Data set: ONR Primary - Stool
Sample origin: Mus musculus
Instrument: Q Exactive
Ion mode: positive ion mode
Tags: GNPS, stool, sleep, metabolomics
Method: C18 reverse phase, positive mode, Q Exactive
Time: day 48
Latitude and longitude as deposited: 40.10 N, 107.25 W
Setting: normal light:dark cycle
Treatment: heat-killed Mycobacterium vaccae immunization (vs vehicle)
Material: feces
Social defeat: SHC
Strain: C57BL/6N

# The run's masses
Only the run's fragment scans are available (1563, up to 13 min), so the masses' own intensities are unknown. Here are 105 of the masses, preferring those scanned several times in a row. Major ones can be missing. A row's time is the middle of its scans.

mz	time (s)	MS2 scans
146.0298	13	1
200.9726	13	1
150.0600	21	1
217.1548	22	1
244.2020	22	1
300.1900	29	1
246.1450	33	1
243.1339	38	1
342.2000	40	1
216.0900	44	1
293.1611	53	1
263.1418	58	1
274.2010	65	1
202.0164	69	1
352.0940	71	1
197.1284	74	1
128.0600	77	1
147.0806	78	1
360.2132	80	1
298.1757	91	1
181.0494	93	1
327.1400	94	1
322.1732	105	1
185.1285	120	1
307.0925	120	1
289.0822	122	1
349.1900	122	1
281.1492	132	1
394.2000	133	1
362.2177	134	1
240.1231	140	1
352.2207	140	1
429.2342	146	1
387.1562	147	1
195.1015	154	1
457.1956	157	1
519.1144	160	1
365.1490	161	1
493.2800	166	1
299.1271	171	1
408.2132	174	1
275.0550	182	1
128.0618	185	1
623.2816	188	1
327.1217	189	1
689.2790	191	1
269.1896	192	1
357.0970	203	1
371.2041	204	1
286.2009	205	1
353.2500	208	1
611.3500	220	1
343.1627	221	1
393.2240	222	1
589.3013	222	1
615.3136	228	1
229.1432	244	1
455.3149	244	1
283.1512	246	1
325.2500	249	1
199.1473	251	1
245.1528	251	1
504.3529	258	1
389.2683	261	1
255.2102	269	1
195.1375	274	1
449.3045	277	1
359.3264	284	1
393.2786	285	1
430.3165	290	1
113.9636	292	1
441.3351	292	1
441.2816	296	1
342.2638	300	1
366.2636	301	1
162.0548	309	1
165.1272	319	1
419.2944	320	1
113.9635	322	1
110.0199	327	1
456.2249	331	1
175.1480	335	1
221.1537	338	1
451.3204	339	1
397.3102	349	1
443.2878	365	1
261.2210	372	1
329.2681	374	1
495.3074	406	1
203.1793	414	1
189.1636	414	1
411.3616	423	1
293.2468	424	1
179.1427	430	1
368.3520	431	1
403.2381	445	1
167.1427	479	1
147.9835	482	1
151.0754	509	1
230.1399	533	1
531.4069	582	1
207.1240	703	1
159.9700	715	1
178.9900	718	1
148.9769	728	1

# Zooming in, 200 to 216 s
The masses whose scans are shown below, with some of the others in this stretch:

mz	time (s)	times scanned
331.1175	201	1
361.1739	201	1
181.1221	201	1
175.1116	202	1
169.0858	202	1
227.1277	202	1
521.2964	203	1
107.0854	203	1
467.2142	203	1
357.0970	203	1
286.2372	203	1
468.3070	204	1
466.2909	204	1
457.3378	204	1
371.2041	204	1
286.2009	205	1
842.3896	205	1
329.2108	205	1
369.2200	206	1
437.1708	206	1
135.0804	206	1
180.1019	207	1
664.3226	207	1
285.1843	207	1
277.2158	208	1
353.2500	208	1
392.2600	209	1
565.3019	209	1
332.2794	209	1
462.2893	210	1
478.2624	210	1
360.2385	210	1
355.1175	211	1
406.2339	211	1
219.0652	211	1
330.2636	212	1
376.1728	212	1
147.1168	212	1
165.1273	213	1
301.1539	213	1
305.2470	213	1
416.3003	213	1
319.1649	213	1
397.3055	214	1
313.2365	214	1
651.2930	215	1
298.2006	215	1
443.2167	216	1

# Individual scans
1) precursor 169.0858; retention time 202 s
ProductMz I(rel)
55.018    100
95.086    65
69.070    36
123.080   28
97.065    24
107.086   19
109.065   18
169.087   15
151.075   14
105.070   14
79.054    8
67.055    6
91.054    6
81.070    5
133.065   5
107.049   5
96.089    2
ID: Ion formula C9H13O3+; adduct and structure open. Estimated probability 1.00.
Assigned peaks: 169.087 C9H13O3+ (precursor) | 151.075 C9H11O2+ loss of H2O | 133.065 C9H9O+ loss of 2 H2O | 123.080 C8H11O+ loss of CH2O2 | 109.065 C7H9O+ loss of C2H4O2 | 107.086 C8H11+ loss of CH2O3 | 107.049 C7H7O+ loss of C2H6O2 | 105.070 C8H9+ loss of CH2O2 + H2O | 97.065 C6H9O+ loss of C3H4O2 | 95.086 C7H11+ loss of C2H2O3 | 91.054 C7H7+ loss of C2H6O3 | 81.070 C6H9+ loss of C3H4O3 | 79.054 C6H7+ loss of C3H6O3 | 69.070 C5H9+ | 67.055 C5H7+ | 55.018 C3H3O+

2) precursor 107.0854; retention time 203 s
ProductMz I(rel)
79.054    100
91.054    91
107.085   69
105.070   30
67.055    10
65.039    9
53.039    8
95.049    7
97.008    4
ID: Ion formula C8H11+; adduct and structure open. Estimated probability 1.00.
Assigned peaks: 107.085 C8H11+ (precursor) | 91.054 C7H7+ loss of CH4 | 79.054 C6H7+ loss of C2H4 | 67.055 C5H7+ loss of C3H4 | 65.039 C5H5+ loss of C3H6 | 53.039 C4H5+ loss of C4H6

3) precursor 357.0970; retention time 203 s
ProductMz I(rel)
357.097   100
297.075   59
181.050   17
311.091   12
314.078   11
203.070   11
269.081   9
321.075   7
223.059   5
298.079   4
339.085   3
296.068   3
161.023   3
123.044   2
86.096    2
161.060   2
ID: C19H17O7+; most likely C19H16O7 as [M+H]+. No structure assigned. Estimated probability 0.78.
Assigned peaks: 357.097 C19H17O7+ (precursor) | 339.085 C19H15O6+ loss of H2O | 321.075 C19H13O5+ loss of 2 H2O | 314.078 C17H14O6+• | 311.091 C18H15O5+ loss of CH2O2 | 297.075 C17H13O5+ loss of C2H4O2 | 269.081 C16H13O4+ loss of C3H4O3 | 223.059 C11H11O5+ | 203.070 C12H11O3+ | 181.050 C9H9O4+ | 161.023 C9H5O3+ | 123.044 C7H7O2+

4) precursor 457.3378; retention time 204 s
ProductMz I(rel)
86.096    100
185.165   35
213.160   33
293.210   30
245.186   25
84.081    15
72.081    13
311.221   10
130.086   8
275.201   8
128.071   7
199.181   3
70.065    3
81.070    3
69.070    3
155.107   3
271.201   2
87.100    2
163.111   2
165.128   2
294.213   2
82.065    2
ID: C23H45N4O5+; most likely C23H44N4O5 as [M+H]+. No structure assigned. Estimated probability 0.96.
Assigned peaks: 311.221 C18H31O4+ | 293.210 C18H29O3+ | 245.186 C12H25N2O3+ | 213.160 C11H21N2O2+ | 185.165 C10H21N2O+ | 130.086 C6H12NO2+ | 128.071 C6H10NO2+ | 86.096 C5H12N+ | 84.081 C5H10N+ | 72.081 C4H10N+

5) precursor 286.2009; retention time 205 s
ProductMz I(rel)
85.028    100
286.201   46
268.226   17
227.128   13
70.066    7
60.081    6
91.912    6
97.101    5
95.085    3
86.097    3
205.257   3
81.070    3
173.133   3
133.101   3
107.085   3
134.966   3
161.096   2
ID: Lipid: CAR 8:1 (C15H27NO4, [M+H]+).
Assigned peaks: 286.201 C15H28NO4+ (precursor) | 227.128 C12H19O4+ loss of C3H9N | 97.101 C7H13+ | 85.028 C4H5O2+ | 70.066 C4H8N+ | 60.081 C3H10N+

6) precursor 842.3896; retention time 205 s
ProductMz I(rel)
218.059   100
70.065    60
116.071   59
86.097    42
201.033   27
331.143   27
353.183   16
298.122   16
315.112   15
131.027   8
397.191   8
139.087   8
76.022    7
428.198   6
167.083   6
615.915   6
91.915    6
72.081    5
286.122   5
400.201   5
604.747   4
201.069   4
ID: C36H60N9O10S2+; most likely C36H59N9O10S2 as [M+H]+. No structure assigned. Estimated probability 0.74.
Assigned peaks: 139.087 C7H11N2O+ | 131.027 C4H7N2OS+ | 116.071 C5H10NO2+ | 86.097 C5H12N+ | 76.022 C2H6NS+ | 72.081 C4H10N+ | 70.065 C4H8N+

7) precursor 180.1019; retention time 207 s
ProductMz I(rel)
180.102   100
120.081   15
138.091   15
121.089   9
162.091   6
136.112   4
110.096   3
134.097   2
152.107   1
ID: Ion formula C10H14NO2+; adduct and structure open. Estimated probability 0.99.
Assigned peaks: 180.102 C10H14NO2+ (precursor) | 162.091 C10H12NO+ loss of H2O | 138.091 C8H12NO+ loss of C2H2O | 136.112 C9H14N+ loss of CO2 | 134.097 C9H12N+ loss of CH2O2 | 121.089 C8H11N+• | 120.081 C8H10N+ loss of C2H4O2 | 110.096 C7H12N+ loss of C3H2O2

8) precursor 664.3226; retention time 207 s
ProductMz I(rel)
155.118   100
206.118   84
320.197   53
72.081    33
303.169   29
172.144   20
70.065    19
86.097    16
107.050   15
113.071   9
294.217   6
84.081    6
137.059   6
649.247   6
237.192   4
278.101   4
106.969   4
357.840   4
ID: By mass alone: 172.144 C8H18N3O+, 155.118 C8H15N2O+, 113.071 C5H9N2O+, 107.050 C7H7O+, 86.097 C5H12N+, 84.081 C5H10N+, 72.081 C4H10N+, 70.065 C4H8N+. Formula candidates: C36H46N3O9+ 0.13. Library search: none.

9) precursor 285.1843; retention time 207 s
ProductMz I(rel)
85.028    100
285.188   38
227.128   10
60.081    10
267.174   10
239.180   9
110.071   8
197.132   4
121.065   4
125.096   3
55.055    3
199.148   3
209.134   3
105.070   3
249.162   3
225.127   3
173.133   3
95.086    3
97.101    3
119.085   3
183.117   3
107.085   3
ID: Ion formula C19H25O2+; adduct and structure open. Estimated probability 1.00.
Assigned peaks: 285.188 C19H25O2+ (precursor) | 267.174 C19H23O+ loss of H2O | 239.180 C18H23+ loss of CH2O2 | 85.028 C4H5O2+
Possible structures for C19H26O3 [M+H-H2O]+ (probability): formestane, CC12CCC3C(CCC4=C(O)C(=O)CCC43C)C1CCC2=O, p=0.20 | CC12CCC3C(CC(=O)C4=CC(O)CCC43C)C1CCC2=O, p=0.04 | CC12CCCC1C1C(=O)CC3CC(=O)CCC3(C)C1CC2=O, p=0.04 | not listed, p=0.72

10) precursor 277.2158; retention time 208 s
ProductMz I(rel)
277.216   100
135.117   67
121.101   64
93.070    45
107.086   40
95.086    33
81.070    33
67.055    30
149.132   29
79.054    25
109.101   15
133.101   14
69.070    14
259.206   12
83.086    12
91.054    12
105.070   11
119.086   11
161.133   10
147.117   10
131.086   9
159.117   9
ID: Ion formula C18H29O2+; adduct and structure open. Estimated probability 1.00.
Assigned peaks: 277.216 C18H29O2+ (precursor) | 259.206 C18H27O+ loss of H2O | 161.133 C12H17+ | 159.117 C12H15+ | 149.132 C11H17+ | 147.117 C11H15+ | 135.117 C10H15+ | 133.101 C10H13+ | 131.086 C10H11+ | 121.101 C9H13+ | 119.086 C9H11+ | 109.101 C8H13+ | 107.086 C8H11+ | 105.070 C8H9+ | 95.086 C7H11+ | 93.070 C7H9+ | 91.054 C7H7+ | 83.086 C6H11+ | 81.070 C6H9+ | 79.054 C6H7+ | 69.070 C5H9+ | 67.055 C5H7+

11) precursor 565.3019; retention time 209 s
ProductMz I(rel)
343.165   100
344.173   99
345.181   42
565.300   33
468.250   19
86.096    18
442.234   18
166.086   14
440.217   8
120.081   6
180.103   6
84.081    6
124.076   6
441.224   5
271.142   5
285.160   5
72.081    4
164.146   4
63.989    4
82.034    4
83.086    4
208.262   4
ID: By mass alone: 124.076 C7H10NO+, 120.081 C8H10N+, 86.096 C5H12N+, 84.081 C5H10N+. No formula scored well. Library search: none.

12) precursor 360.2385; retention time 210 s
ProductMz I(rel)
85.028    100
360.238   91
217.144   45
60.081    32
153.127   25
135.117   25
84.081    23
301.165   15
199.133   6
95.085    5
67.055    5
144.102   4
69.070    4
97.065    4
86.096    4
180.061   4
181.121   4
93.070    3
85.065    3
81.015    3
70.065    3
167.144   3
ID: acylcarnitine; CAR 11:1;O2; C18H33NO6; [M+H]+.
Assigned peaks: 360.238 C18H34NO6+ (precursor) | 301.165 C15H25O6+ loss of C3H9N | 217.144 C11H21O4+ | 199.133 C11H19O3+ | 153.127 C10H17O+ | 144.102 C7H14NO2+ | 135.117 C10H15+ | 97.065 C6H9O+ | 95.085 C7H11+ | 86.096 C5H12N+ | 85.028 C4H5O2+ | 84.081 C5H10N+ | 69.070 C5H9+ | 67.055 C5H7+ | 60.081 C3H10N+

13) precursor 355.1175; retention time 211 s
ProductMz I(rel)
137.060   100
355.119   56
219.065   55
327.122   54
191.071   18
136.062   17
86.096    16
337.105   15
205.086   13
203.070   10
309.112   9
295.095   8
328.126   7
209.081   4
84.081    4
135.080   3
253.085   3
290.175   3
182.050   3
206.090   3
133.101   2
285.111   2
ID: Losses from the precursor: CO to 327.122. By mass alone: 86.096 C5H12N+. No formula scored well. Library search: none.

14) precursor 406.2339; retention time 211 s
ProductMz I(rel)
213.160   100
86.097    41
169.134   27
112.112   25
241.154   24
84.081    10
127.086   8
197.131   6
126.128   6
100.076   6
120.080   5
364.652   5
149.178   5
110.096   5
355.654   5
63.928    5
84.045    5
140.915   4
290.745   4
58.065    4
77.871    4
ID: C21H32N3O5+; most likely C21H31N3O5 as [M+H]+. No structure assigned. Estimated probability 0.94.
Assigned peaks: 241.154 C12H21N2O3+ | 213.160 C11H21N2O2+ | 169.134 C9H17N2O+ | 127.086 C6H11N2O+ | 126.128 C8H16N+ | 120.080 C8H10N+ | 112.112 C7H14N+ | 110.096 C7H12N+ | 100.076 C5H10NO+ | 86.097 C5H12N+ | 84.081 C5H10N+ | 84.045 C4H6NO+ | 58.065 C3H8N+

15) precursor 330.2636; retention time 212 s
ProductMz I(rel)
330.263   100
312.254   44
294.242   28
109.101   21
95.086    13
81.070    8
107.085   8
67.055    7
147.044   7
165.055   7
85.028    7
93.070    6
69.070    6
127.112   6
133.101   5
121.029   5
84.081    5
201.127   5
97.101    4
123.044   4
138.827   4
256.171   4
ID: Ion formula C18H36NO4+; adduct and structure open. Estimated probability 0.99.
Assigned peaks: 330.263 C18H36NO4+ (precursor) | 312.254 C18H34NO3+ loss of H2O | 294.242 C18H32NO2+ loss of 2 H2O | 133.101 C10H13+ | 127.112 C8H15O+ | 123.044 C7H7O2+ | 121.029 C7H5O2+ | 109.101 C8H13+ | 107.085 C8H11+ | 97.101 C7H13+ | 95.086 C7H11+ | 93.070 C7H9+ | 85.028 C4H5O2+ | 84.081 C5H10N+ | 81.070 C6H9+ | 69.070 C5H9+ | 67.055 C5H7+

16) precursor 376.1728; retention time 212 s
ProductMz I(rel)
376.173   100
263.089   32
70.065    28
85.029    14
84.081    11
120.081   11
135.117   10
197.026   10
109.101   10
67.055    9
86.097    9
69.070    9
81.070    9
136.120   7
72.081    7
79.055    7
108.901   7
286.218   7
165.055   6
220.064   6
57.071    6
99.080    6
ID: By mass alone: 135.117 C10H15+, 120.081 C8H10N+, 109.101 C8H13+, 99.080 C6H11O+, 86.097 C5H12N+, 85.029 C4H5O2+, 84.081 C5H10N+, 81.070 C6H9+, 79.055 C6H7+, 72.081 C4H10N+, 70.065 C4H8N+, 69.070 C5H9+, 67.055 C5H7+, 57.071 C4H9+. No formula scored well. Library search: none.

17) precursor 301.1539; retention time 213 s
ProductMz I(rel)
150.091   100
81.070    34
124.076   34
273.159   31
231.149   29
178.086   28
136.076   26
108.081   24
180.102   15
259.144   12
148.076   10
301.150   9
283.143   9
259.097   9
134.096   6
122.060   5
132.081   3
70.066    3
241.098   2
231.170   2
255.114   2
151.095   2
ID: Best ion formula, uncertain: C17H21N2O3+. Estimated probability 0.89.
Assigned peaks: 283.143 C17H19N2O2+ loss of H2O | 273.159 C16H21N2O2+ loss of CO | 259.144 C15H19N2O2+ loss of C2H2O | 231.149 C14H19N2O+ loss of C3H2O2 | 180.102 C10H14NO2+ | 178.086 C10H12NO2+ | 150.091 C9H12NO+ | 148.076 C9H10NO+ | 136.076 C8H10NO+ | 134.096 C9H12N+ | 124.076 C7H10NO+ | 122.060 C7H8NO+ | 108.081 C7H10N+ | 81.070 C6H9+

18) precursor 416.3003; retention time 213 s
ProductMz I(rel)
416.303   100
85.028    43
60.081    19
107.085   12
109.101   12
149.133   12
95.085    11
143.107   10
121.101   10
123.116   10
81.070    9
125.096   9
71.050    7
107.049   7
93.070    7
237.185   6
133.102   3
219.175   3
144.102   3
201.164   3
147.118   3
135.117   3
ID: CAR 15:1;O2, C22H41NO6, [M+H]+; acylcarnitine by its class-specific fragments.
Assigned peaks: 416.303 C22H42NO6+ (precursor) | 237.185 C15H25O2+ | 219.175 C15H23O+ | 201.164 C15H21+ | 149.133 C11H17+ | 144.102 C7H14NO2+ | 143.107 C8H15O2+ | 135.117 C10H15+ | 133.102 C10H13+ | 125.096 C8H13O+ | 123.116 C9H15+ | 121.101 C9H13+ | 109.101 C8H13+ | 107.085 C8H11+ | 107.049 C7H7O+ | 95.085 C7H11+ | 93.070 C7H9+ | 85.028 C4H5O2+ | 81.070 C6H9+ | 71.050 C4H7O+ | 60.081 C3H10N+

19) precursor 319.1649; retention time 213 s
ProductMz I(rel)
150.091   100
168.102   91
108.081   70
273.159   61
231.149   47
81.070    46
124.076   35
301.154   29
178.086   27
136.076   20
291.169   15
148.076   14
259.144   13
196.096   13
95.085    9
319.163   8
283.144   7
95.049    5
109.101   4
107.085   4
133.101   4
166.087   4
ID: C17H23N2O4+; most likely C17H22N2O4 as [M+H]+. No structure assigned. Estimated probability 0.71.
Assigned peaks: 319.163 C17H23N2O4+ (precursor) | 301.154 C17H21N2O3+ loss of H2O | 283.144 C17H19N2O2+ loss of 2 H2O | 273.159 C16H21N2O2+ loss of CH2O2 | 259.144 C15H19N2O2+ loss of C2H4O2 | 231.149 C14H19N2O+ loss of C3H4O3 | 196.096 C10H14NO3+ | 178.086 C10H12NO2+ | 168.102 C9H14NO2+ | 150.091 C9H12NO+ | 148.076 C9H10NO+ | 136.076 C8H10NO+ | 124.076 C7H10NO+ | 108.081 C7H10N+ | 95.085 C7H11+ | 95.049 C6H7O+ | 81.070 C6H9+

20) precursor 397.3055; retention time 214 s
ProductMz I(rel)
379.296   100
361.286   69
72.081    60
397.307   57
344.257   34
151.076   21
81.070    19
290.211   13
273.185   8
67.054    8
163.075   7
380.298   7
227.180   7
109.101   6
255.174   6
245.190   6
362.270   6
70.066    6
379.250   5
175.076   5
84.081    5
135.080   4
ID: C22H41N2O4+; most likely C22H40N2O4 as [M+H]+. No structure assigned. Estimated probability 0.86. Likely class: Fatty Acyls.
Assigned peaks: 397.307 C22H41N2O4+ (precursor) | 379.296 C22H39N2O3+ loss of H2O | 362.270 C22H36NO3+ loss of H2O + NH3 | 361.286 C22H37N2O2+ loss of 2 H2O | 344.257 C22H34NO2+ loss of 2 H2O + NH3 | 175.076 C11H11O2+ | 163.075 C10H11O2+ | 151.076 C9H11O2+ | 135.080 C9H11O+ | 109.101 C8H13+ | 84.081 C5H10N+ | 81.070 C6H9+ | 72.081 C4H10N+ | 70.066 C4H8N+ | 67.054 C5H7+
Possible structures for C22H40N2O4 [M+H]+ (probability): CCCCCC(O)C=CC1C(O)CC(=O)C1CCCCC(=O)NCCCCN (in silico), p=0.13 | not listed, p=0.87

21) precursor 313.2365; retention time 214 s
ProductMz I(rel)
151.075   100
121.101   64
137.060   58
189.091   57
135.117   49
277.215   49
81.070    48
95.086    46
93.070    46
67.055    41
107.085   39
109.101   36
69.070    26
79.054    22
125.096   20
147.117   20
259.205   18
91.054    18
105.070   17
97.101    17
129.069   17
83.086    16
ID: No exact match. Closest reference: FA 18:2;O ([M+H]+ 297.2424), shifted by +15.9949 (+O). (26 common, 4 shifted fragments) So [M+H]+ of C18H32O4. The scaffold is a hypothesis.
Assigned peaks: 277.215 C18H29O2+ loss of 2 H2O | 259.205 C18H27O+ loss of 3 H2O | 151.075 C9H11O2+ | 147.117 C11H15+ | 135.117 C10H15+ | 125.096 C8H13O+ | 121.101 C9H13+ | 109.101 C8H13+ | 107.085 C8H11+ | 105.070 C8H9+ | 97.101 C7H13+ | 95.086 C7H11+ | 93.070 C7H9+ | 91.054 C7H7+ | 83.086 C6H11+ | 81.070 C6H9+ | 79.054 C6H7+ | 69.070 C5H9+ | 67.055 C5H7+

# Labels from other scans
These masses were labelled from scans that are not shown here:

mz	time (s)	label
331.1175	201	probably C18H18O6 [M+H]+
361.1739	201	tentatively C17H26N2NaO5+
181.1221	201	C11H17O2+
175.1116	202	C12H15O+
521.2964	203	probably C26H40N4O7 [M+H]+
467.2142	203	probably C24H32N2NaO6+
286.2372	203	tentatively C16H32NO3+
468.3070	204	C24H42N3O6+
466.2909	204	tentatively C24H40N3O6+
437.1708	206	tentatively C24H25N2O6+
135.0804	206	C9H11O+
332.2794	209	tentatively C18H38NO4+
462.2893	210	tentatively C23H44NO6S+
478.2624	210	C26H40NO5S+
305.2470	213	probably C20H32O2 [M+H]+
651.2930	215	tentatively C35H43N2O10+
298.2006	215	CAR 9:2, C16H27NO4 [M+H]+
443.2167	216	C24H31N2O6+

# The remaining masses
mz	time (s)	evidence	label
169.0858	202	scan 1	C9H13O3+
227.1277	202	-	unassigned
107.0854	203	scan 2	C8H11+
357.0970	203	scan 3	probably C19H16O7 [M+H]+
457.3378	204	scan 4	probably C23H44N4O5 [M+H]+
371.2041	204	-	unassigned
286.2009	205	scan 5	CAR 8:1, C15H27NO4 [M+H]+
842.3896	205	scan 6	probably C36H59N9O10S2 [M+H]+
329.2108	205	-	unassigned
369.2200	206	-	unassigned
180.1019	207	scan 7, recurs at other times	C10H14NO2+ (perhaps background, or a peak's tail)
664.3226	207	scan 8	unassigned
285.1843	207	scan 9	C19H25O2+
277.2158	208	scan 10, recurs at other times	C18H29O2+ (perhaps background, or a peak's tail)
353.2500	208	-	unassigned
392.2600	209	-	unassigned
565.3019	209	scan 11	unassigned
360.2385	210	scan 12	CAR 11:1;O2, C18H33NO6 [M+H]+
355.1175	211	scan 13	unassigned
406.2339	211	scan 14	probably C21H31N3O5 [M+H]+
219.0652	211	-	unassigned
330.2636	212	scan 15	C18H36NO4+
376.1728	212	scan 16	unassigned
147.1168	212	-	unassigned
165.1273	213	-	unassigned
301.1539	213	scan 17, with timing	probably [M+H-H2O]+ of the molecule that gives 319.1649 (C17H22N2O4)
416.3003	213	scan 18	CAR 15:1;O2, C22H41NO6 [M+H]+
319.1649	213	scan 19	probably C17H22N2O4 [M+H]+
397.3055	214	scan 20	probably C22H40N2O4 [M+H]+
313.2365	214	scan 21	probably C18H32O4 [M+H]+

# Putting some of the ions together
- At 213 s, 2 masses probably come from one molecule, C17H22N2O4: 319.1649 [M+H]+ and 301.1539 [M+H-H2O]+.